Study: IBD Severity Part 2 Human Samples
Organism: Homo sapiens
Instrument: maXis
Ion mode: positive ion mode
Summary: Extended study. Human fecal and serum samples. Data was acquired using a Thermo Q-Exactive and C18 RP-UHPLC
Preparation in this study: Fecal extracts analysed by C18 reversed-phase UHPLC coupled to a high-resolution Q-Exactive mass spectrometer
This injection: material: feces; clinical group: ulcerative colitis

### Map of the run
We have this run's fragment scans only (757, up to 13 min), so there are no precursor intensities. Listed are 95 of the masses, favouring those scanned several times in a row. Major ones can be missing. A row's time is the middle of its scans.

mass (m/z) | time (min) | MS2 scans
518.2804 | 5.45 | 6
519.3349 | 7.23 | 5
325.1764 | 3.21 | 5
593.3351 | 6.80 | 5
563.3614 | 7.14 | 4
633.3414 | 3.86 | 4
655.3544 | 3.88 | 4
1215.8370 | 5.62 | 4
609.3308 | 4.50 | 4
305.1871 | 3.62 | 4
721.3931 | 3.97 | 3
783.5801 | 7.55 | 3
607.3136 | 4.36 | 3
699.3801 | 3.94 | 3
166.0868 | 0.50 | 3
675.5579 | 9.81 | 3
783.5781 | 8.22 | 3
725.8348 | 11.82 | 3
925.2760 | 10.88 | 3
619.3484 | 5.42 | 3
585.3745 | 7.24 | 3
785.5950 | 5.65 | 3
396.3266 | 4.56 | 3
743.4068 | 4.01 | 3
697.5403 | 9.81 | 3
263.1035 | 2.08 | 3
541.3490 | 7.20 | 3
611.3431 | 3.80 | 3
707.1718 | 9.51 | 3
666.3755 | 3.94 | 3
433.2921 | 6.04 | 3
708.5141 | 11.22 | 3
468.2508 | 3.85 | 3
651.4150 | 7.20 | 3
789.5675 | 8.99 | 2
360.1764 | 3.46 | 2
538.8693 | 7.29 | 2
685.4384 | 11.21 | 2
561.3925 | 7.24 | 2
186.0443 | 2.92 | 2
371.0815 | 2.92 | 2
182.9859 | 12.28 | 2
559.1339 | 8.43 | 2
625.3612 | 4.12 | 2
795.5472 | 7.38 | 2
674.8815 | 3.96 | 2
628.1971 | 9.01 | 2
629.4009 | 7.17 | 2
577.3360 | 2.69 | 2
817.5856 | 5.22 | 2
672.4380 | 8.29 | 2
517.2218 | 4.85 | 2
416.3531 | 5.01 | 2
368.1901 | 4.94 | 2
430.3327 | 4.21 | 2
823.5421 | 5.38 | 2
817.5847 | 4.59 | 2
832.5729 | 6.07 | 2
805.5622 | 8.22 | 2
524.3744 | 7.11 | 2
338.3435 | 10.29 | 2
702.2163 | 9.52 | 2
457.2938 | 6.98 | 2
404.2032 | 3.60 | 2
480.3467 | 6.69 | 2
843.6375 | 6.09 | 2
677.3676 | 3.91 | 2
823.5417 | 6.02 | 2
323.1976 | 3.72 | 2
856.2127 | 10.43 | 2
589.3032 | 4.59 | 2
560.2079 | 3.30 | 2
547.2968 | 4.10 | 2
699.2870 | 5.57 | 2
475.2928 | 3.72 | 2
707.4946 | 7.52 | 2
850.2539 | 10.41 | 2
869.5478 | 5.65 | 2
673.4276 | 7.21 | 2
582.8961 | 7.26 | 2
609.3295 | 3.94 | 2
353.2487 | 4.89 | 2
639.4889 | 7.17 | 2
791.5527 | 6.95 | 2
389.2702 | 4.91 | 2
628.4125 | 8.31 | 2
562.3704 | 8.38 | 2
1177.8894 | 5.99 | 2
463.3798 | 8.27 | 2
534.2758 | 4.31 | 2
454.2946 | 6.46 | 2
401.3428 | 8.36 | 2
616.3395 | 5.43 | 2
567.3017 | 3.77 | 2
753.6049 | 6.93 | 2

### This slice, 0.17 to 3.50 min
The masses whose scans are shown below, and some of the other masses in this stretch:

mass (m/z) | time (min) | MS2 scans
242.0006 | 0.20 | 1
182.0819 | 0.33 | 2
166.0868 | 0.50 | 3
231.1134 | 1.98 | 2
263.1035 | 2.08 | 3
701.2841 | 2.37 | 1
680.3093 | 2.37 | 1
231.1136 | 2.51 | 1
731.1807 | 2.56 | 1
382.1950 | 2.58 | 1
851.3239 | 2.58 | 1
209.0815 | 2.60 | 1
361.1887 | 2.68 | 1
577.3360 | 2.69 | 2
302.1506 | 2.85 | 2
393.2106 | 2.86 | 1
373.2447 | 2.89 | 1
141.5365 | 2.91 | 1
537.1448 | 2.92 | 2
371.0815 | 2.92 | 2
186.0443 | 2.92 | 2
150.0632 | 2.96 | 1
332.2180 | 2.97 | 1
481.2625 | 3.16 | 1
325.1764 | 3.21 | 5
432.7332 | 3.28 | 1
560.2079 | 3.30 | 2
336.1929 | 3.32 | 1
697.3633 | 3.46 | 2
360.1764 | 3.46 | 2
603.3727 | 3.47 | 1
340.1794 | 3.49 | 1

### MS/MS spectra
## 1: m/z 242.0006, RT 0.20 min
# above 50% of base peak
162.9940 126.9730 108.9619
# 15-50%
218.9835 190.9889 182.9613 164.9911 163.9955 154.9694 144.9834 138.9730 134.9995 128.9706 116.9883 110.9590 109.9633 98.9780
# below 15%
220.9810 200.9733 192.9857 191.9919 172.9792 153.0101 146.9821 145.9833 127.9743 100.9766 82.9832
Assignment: Likely inorganic or metal-containing ion. Confidence 0.80.

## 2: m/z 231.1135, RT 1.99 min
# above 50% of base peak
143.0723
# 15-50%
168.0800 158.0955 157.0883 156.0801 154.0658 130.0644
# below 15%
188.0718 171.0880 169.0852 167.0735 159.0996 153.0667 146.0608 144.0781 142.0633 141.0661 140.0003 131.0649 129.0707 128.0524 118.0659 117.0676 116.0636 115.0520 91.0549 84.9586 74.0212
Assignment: Likely Tetrahydroharman-3-carboxylic acid, CC1NC(C(=O)O)Cc2c1[nH]c1ccccc21 (C13H14N2O2, [M+H]+). Confidence 0.72. Class: Harmala alkaloids.
Chance of each structure for C13H14N2O2 [M+H]+:
Tetrahydroharman-3-carboxylic acid, CC1NC(C(=O)O)Cc2c1[nH]c1ccccc21 (0.72)
CC1c2c([nH]c3ccccc23)CNC1C(=O)O (0.04)
other (0.24)
Peak assignments:
168.0800: C12H10N+ (CH5NO2 lost)
167.0735: C12H9N+•
158.0955: C11H12N+ (C2H3NO2 lost)
157.0883: C11H11N+•
156.0801: C11H10N+ (C2H5NO2 lost)
154.0658: C11H8N+ (C2H7NO2 lost)
146.0608: C9H8NO+ (C4H7NO lost)
143.0723: C10H9N+•
141.0661: C6H9N2O2+ (C7H6 lost)
130.0644: C9H8N+ indolylmethyl (quinolinium)
118.0659: C8H8N+ (C5H7NO2 lost)
91.0549: C7H7+ (C6H8N2O2 lost)

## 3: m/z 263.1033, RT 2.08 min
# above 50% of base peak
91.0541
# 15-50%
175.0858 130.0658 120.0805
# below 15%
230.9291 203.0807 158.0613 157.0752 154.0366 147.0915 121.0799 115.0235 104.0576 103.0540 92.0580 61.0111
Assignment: Tentatively O=C(O)CC1NC(=O)C(Cc2ccccc2)NC1=O or a related isomer (C13H14N2O4, [M+H]+). Confidence 0.69.
Peak assignments:
203.0807: C11H11N2O2+ (C2H4O2 lost)
175.0858: C10H11N2O+ (C3H4O3 lost)
157.0752: C10H9N2+ (C3H6O4 lost)
147.0915: C9H11N2+ (C4H4O4 lost)
130.0658: C9H8N+ (C4H7NO4 lost)
120.0805: C8H10N+ (C5H5NO4 lost)
103.0540: C8H7+ (C5H8N2O4 lost)
91.0541: C7H7+ (C6H8N2O4 lost)

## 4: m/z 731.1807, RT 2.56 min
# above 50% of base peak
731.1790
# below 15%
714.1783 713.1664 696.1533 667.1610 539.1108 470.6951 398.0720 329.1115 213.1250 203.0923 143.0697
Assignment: Best ion formula, uncertain: C32H36NaO18+. Confidence 0.50.
Peak assignments:
731.1790: precursor
714.1783: C32H35NaO17+•
713.1664: C32H34NaO17+ (H2O lost)
667.1610: C31H32NaO15+ (CH2O2 + H2O lost)
213.1250: C13H18NaO+
203.0923: C9H15O5+
143.0697: C7H11O3+

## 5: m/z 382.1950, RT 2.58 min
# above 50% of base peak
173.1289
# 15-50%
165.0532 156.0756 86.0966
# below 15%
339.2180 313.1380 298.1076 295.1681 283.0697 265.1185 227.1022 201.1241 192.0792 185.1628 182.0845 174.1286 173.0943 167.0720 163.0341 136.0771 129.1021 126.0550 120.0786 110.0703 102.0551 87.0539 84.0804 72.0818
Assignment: Best ion formula, uncertain: C16H29N3NaO6+. Another ion of the same compound would help confirm this. Confidence 0.58.
Peak assignments:
313.1380: C12H22N2NaO6+ (C4H7N lost)
265.1185: C13H17N2O4+
227.1022: C10H15N2O4+ (C6H14NNaO2 lost)
182.0845: C12H10N2+•
174.1286: C12H16N+
173.1289: C8H17N2O2+
173.0943: C10H14NaO+
163.0341: C4H7N2O5+
129.1021: C6H13N2O+
126.0550: C6H8NO2+
120.0786: C6H11NNa+
102.0551: C4H8NO2+
86.0966: C5H12N+
84.0804: C5H10N+

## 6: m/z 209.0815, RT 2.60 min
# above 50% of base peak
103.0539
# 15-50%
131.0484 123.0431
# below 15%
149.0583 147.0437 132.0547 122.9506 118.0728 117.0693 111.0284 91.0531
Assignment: Composition C11H13O4+; not identified further. Confidence 1.00.
Chance of each structure:
5-(3,4-Dihydroxybenzyl)-4,5-dihydrofuran-2(3H)-one, O=C1CCC(Cc2ccc(O)c(O)c2)O1 as [M+H]+ (0.17)
4-Hydroxy-(3',4'-dihydroxyphenyl)-valeric acid, O=C(O)CCC(O)Cc1ccc(O)c(O)c1 as [M+H-H2O]+ (0.05)
5-[(2,3-dihydroxyphenyl)methyl]oxolan-2-one, O=C1CCC(Cc2cccc(O)c2O)O1 as [M+H]+ (0.03)
other (0.75)
Peak assignments:
147.0437: C9H7O2+ (C2H6O2 lost)
131.0484: C9H7O+ (C2H6O3 lost)
123.0431: C7H7O2+ (C4H6O2 lost)
117.0693: C9H9+ (C2H4O4 lost)
103.0539: C8H7+ (C3H6O4 lost)

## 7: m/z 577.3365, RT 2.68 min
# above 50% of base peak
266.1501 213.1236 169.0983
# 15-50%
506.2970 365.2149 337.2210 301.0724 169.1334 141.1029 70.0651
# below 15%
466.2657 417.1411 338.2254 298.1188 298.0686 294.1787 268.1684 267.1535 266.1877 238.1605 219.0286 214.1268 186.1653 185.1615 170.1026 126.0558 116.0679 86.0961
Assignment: C28H45N6O7+; most likely C28H44N6O7 as [M+H]+. No structure assigned. Confidence 0.91. Class: Polypeptides.
Chance of each structure for C28H44N6O7 [M+H]+:
CC(N)C(=O)N1CCCC1C(=O)N1CCCC1C(=O)NC(C(=O)N1CCCC1C(=O)N1CCCC1C(=O)O)C(C)C (in silico) (0.19)
other (0.81)
Peak assignments:
506.2970: C25H40N5O6+ (C3H5NO lost)
466.2657: C22H36N5O6+ (C6H9NO lost)
365.2149: C13H29N6O6+
301.0724: C17H9N4O2+
298.1188: C16H16N3O3+
266.1877: C16H26O3+•
266.1501: C13H20N3O3+
219.0286: C11H7O5+
213.1236: C10H17N2O3+
169.1334: C9H17N2O+
141.1029: C7H13N2O+
126.0558: C6H8NO2+
86.0961: C5H12N+
70.0651: C4H8N+

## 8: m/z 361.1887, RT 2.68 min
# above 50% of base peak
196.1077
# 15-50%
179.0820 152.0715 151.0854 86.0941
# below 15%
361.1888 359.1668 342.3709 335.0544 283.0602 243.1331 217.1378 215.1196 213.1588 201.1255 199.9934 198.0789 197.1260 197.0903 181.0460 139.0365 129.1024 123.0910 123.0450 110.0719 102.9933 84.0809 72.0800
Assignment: Fragments with one fitting formula: 129.1024 C6H13N2O+, 84.0809 C5H10N+.

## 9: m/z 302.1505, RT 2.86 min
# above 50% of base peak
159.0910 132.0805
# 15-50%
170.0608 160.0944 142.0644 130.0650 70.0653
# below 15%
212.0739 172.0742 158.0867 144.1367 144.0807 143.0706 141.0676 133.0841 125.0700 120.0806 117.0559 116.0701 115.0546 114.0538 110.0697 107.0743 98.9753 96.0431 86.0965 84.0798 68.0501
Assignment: [M+H]+ of C16H19N3O3; probably trp-pro, NC(Cc1c[nH]c2ccccc12)C(=O)N1CCCC1C(=O)O or a near isomer. Confidence 0.82.
Peak assignments:
170.0608: C11H8NO+ (C5H12N2O2 lost)
159.0910: C10H11N2+ (C6H9NO3 lost)
144.0807: C10H10N+ (C6H10N2O3 lost)
142.0644: C10H8N+ (C6H12N2O3 lost)
132.0805: C9H10N+ (C7H10N2O3 lost)
130.0650: C9H8N+ (C7H12N2O3 lost)
125.0700: C6H9N2O+ (C10H11NO2 lost)
115.0546: C9H7+ (C7H13N3O3 lost)
86.0965: C5H12N+
84.0798: C5H10N+
70.0653: C4H8N+
68.0501: C4H6N+

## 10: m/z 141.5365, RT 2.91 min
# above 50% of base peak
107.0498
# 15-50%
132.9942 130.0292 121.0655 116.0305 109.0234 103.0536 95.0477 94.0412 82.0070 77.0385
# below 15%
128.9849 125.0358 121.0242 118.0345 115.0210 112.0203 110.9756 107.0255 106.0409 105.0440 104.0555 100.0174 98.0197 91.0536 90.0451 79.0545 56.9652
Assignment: Not annotated.

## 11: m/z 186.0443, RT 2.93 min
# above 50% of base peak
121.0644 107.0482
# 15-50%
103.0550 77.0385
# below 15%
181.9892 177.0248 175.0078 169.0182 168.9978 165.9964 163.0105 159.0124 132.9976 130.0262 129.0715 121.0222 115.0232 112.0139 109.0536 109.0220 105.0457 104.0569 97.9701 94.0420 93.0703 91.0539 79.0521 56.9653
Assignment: Fragments with one fitting formula: 121.0644 C8H9O+, 77.0385 C6H5+.

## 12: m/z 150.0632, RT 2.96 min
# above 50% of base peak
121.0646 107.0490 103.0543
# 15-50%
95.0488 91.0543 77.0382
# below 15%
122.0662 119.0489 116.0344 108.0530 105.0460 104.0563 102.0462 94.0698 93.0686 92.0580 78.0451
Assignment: No annotation.

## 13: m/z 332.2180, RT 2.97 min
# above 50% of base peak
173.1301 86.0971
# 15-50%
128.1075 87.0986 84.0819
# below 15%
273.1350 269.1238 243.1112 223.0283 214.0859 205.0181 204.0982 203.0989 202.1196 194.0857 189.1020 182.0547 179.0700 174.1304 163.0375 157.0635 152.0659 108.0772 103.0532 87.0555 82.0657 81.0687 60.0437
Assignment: Best ion formula, uncertain: C15H30N3O5+. A better scan would help confirm this. Confidence 0.67.
Chance of each structure for C15H29N3O5 [M+H]+:
Ser-Ile-Ile, CCC(C)C(NC(=O)C(NC(=O)C(N)CO)C(C)CC)C(=O)O (0.10)
Ser-Ile-Leu, CCC(C)C(NC(=O)C(N)CO)C(=O)NC(CC(C)C)C(=O)O (0.07)
Ser-Leu-Leu, CC(C)CC(NC(=O)C(CC(C)C)NC(=O)C(N)CO)C(=O)O (0.03)
other (0.80)
Peak assignments:
204.0982: C7H14N3O4+ (C8H16O lost)
179.0700: C10H11O3+
152.0659: C3H10N3O4+ (C12H20O lost)
128.1075: C7H14NO+
103.0532: C8H7+
87.0555: C3H7N2O+
86.0971: C5H12N+
82.0657: C5H8N+
60.0437: C2H6NO+

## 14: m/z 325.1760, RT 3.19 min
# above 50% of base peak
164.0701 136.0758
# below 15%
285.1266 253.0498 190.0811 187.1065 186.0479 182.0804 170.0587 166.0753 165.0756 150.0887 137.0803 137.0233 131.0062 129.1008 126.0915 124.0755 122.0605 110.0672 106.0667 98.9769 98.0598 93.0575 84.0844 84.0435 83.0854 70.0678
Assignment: Best ion formula, uncertain: C16H25N2O5+. This spectrum alone may not be enough to confirm it. Confidence 0.62.
Peak assignments:
182.0804: C9H12NO3+ (C7H13NO2 lost)
164.0701: C9H10NO2+ (C7H15NO3 lost)
136.0758: C8H10NO+ (C8H15NO4 lost)
124.0755: C7H10NO+
122.0605: C7H8NO+
84.0435: C4H6NO+

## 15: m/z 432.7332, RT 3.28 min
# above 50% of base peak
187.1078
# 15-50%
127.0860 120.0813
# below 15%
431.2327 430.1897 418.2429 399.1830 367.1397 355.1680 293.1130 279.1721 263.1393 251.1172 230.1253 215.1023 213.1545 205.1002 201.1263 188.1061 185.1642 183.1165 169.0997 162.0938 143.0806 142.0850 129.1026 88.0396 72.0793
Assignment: Fragments with one fitting formula: 129.1026 C6H13N2O+, 120.0813 C8H10N+, 88.0396 C3H6NO2+. Commonly read as 120.0813 (phenylalanine immonium), though other structures fit.

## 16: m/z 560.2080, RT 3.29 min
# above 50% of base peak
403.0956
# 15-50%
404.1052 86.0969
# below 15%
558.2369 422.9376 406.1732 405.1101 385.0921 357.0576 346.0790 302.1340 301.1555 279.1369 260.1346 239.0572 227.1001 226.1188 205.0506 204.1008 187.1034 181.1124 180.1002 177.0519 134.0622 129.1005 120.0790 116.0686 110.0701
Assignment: Fragments with one fitting formula: 86.0969 C5H12N+. Commonly read as 86.0969 (leucine or isoleucine immonium), though other structures fit.

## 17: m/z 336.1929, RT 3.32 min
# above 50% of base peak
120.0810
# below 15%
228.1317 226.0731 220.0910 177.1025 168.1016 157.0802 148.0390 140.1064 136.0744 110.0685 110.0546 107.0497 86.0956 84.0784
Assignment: C17H26N3O4+; most likely C17H25N3O4 as [M+H]+. No structure assigned. Confidence 0.91.
Chance of each structure for C17H25N3O4 [M+H]+:
Phe-Leu-Gly, CC(C)CC(NC(=O)C(N)Cc1ccccc1)C(=O)NCC(=O)O (0.11)
Phe-Ile-Gly, CCC(C)C(NC(=O)C(N)Cc1ccccc1)C(=O)NCC(=O)O (0.10)
other (0.79)
Peak assignments:
177.1025: C10H13N2O+ (C7H13NO3 lost)
168.1016: C9H14NO2+ (C8H12N2O2 lost)
148.0390: C8H6NO2+ (C9H20N2O2 lost)
140.1064: C8H14NO+ (C9H12N2O3 lost)
120.0810: C8H10N+
107.0497: C7H7O+
86.0956: C5H12N+

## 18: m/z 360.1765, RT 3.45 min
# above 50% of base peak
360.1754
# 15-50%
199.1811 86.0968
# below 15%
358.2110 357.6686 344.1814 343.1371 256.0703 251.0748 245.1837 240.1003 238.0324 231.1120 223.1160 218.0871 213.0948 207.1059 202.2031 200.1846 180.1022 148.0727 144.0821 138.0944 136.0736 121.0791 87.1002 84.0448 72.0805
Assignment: Fragments with one fitting formula: 86.0968 C5H12N+, 84.0448 C4H6NO+, 72.0805 C4H10N+. Commonly read as 86.0968 (leucine or isoleucine immonium), 84.0448 (glutamate or glutamine fragment), though other structures fit.

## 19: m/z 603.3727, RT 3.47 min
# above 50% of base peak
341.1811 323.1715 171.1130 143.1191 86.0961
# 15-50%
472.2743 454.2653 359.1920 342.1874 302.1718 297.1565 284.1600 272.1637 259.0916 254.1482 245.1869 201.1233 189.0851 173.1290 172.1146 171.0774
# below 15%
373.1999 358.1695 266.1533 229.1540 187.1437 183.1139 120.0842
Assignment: C27H51N6O9+; most likely C27H50N6O9 as [M+H]+. No structure assigned. Confidence 0.95.
Peak assignments:
454.2653: C21H36N5O6+ (C6H15NO3 lost)
359.1920: C15H27N4O6+
323.1715: C15H23N4O4+
302.1718: C13H24N3O5+
297.1565: C13H21N4O4+
284.1600: C13H22N3O4+
272.1637: C17H22NO2+
266.1533: C18H20NO+
259.0916: C10H15N2O6+
254.1482: C10H18N6O2+•
229.1540: C11H21N2O3+
201.1233: C9H17N2O3+
187.1437: C9H19N2O2+
173.1290: C8H17N2O2+
171.1130: C8H15N2O2+
86.0961: C5H12N+

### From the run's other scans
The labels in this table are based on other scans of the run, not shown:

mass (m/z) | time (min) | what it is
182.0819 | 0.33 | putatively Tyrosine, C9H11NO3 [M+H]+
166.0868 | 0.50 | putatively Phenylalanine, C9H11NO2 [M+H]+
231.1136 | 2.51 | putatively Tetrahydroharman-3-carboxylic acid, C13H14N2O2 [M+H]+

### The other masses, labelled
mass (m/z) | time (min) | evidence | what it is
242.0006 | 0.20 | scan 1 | probably an inorganic or metal-containing ion
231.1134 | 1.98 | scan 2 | likely Tetrahydroharman-3-carboxylic acid, C13H14N2O2 [M+H]+
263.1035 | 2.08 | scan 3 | tentatively O=C(O)CC1NC(=O)C(Cc2ccccc2)NC1=O or an isomer, C13H14N2O4 [M+H]+
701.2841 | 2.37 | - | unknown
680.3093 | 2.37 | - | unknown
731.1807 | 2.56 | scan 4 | tentatively C32H36NaO18+
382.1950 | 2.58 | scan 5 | tentatively C16H29N3NaO6+
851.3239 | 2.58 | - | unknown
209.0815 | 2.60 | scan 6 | C11H13O4+
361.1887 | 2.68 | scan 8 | unknown
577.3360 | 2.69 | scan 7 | probably C28H44N6O7 [M+H]+
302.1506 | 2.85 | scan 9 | likely trp-pro or an isomer, C16H19N3O3 [M+H]+
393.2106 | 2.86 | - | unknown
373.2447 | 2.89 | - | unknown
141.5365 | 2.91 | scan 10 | unknown
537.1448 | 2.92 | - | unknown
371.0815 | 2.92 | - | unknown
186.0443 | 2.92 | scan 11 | unknown
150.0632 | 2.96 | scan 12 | unknown
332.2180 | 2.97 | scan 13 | tentatively C15H30N3O5+
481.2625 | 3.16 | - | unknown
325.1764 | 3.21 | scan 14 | tentatively C16H25N2O5+
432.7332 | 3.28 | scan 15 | unknown
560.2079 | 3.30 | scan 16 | unknown
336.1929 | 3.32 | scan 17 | probably C17H25N3O4 [M+H]+
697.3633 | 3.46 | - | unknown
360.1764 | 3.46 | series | likely an ethoxylated polymer, one of a series 44.026 Da apart in neutral mass
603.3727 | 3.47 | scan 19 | probably C27H50N6O9 [M+H]+
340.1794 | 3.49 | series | likely an ethoxylated polymer, one of a series 44.026 Da apart in neutral mass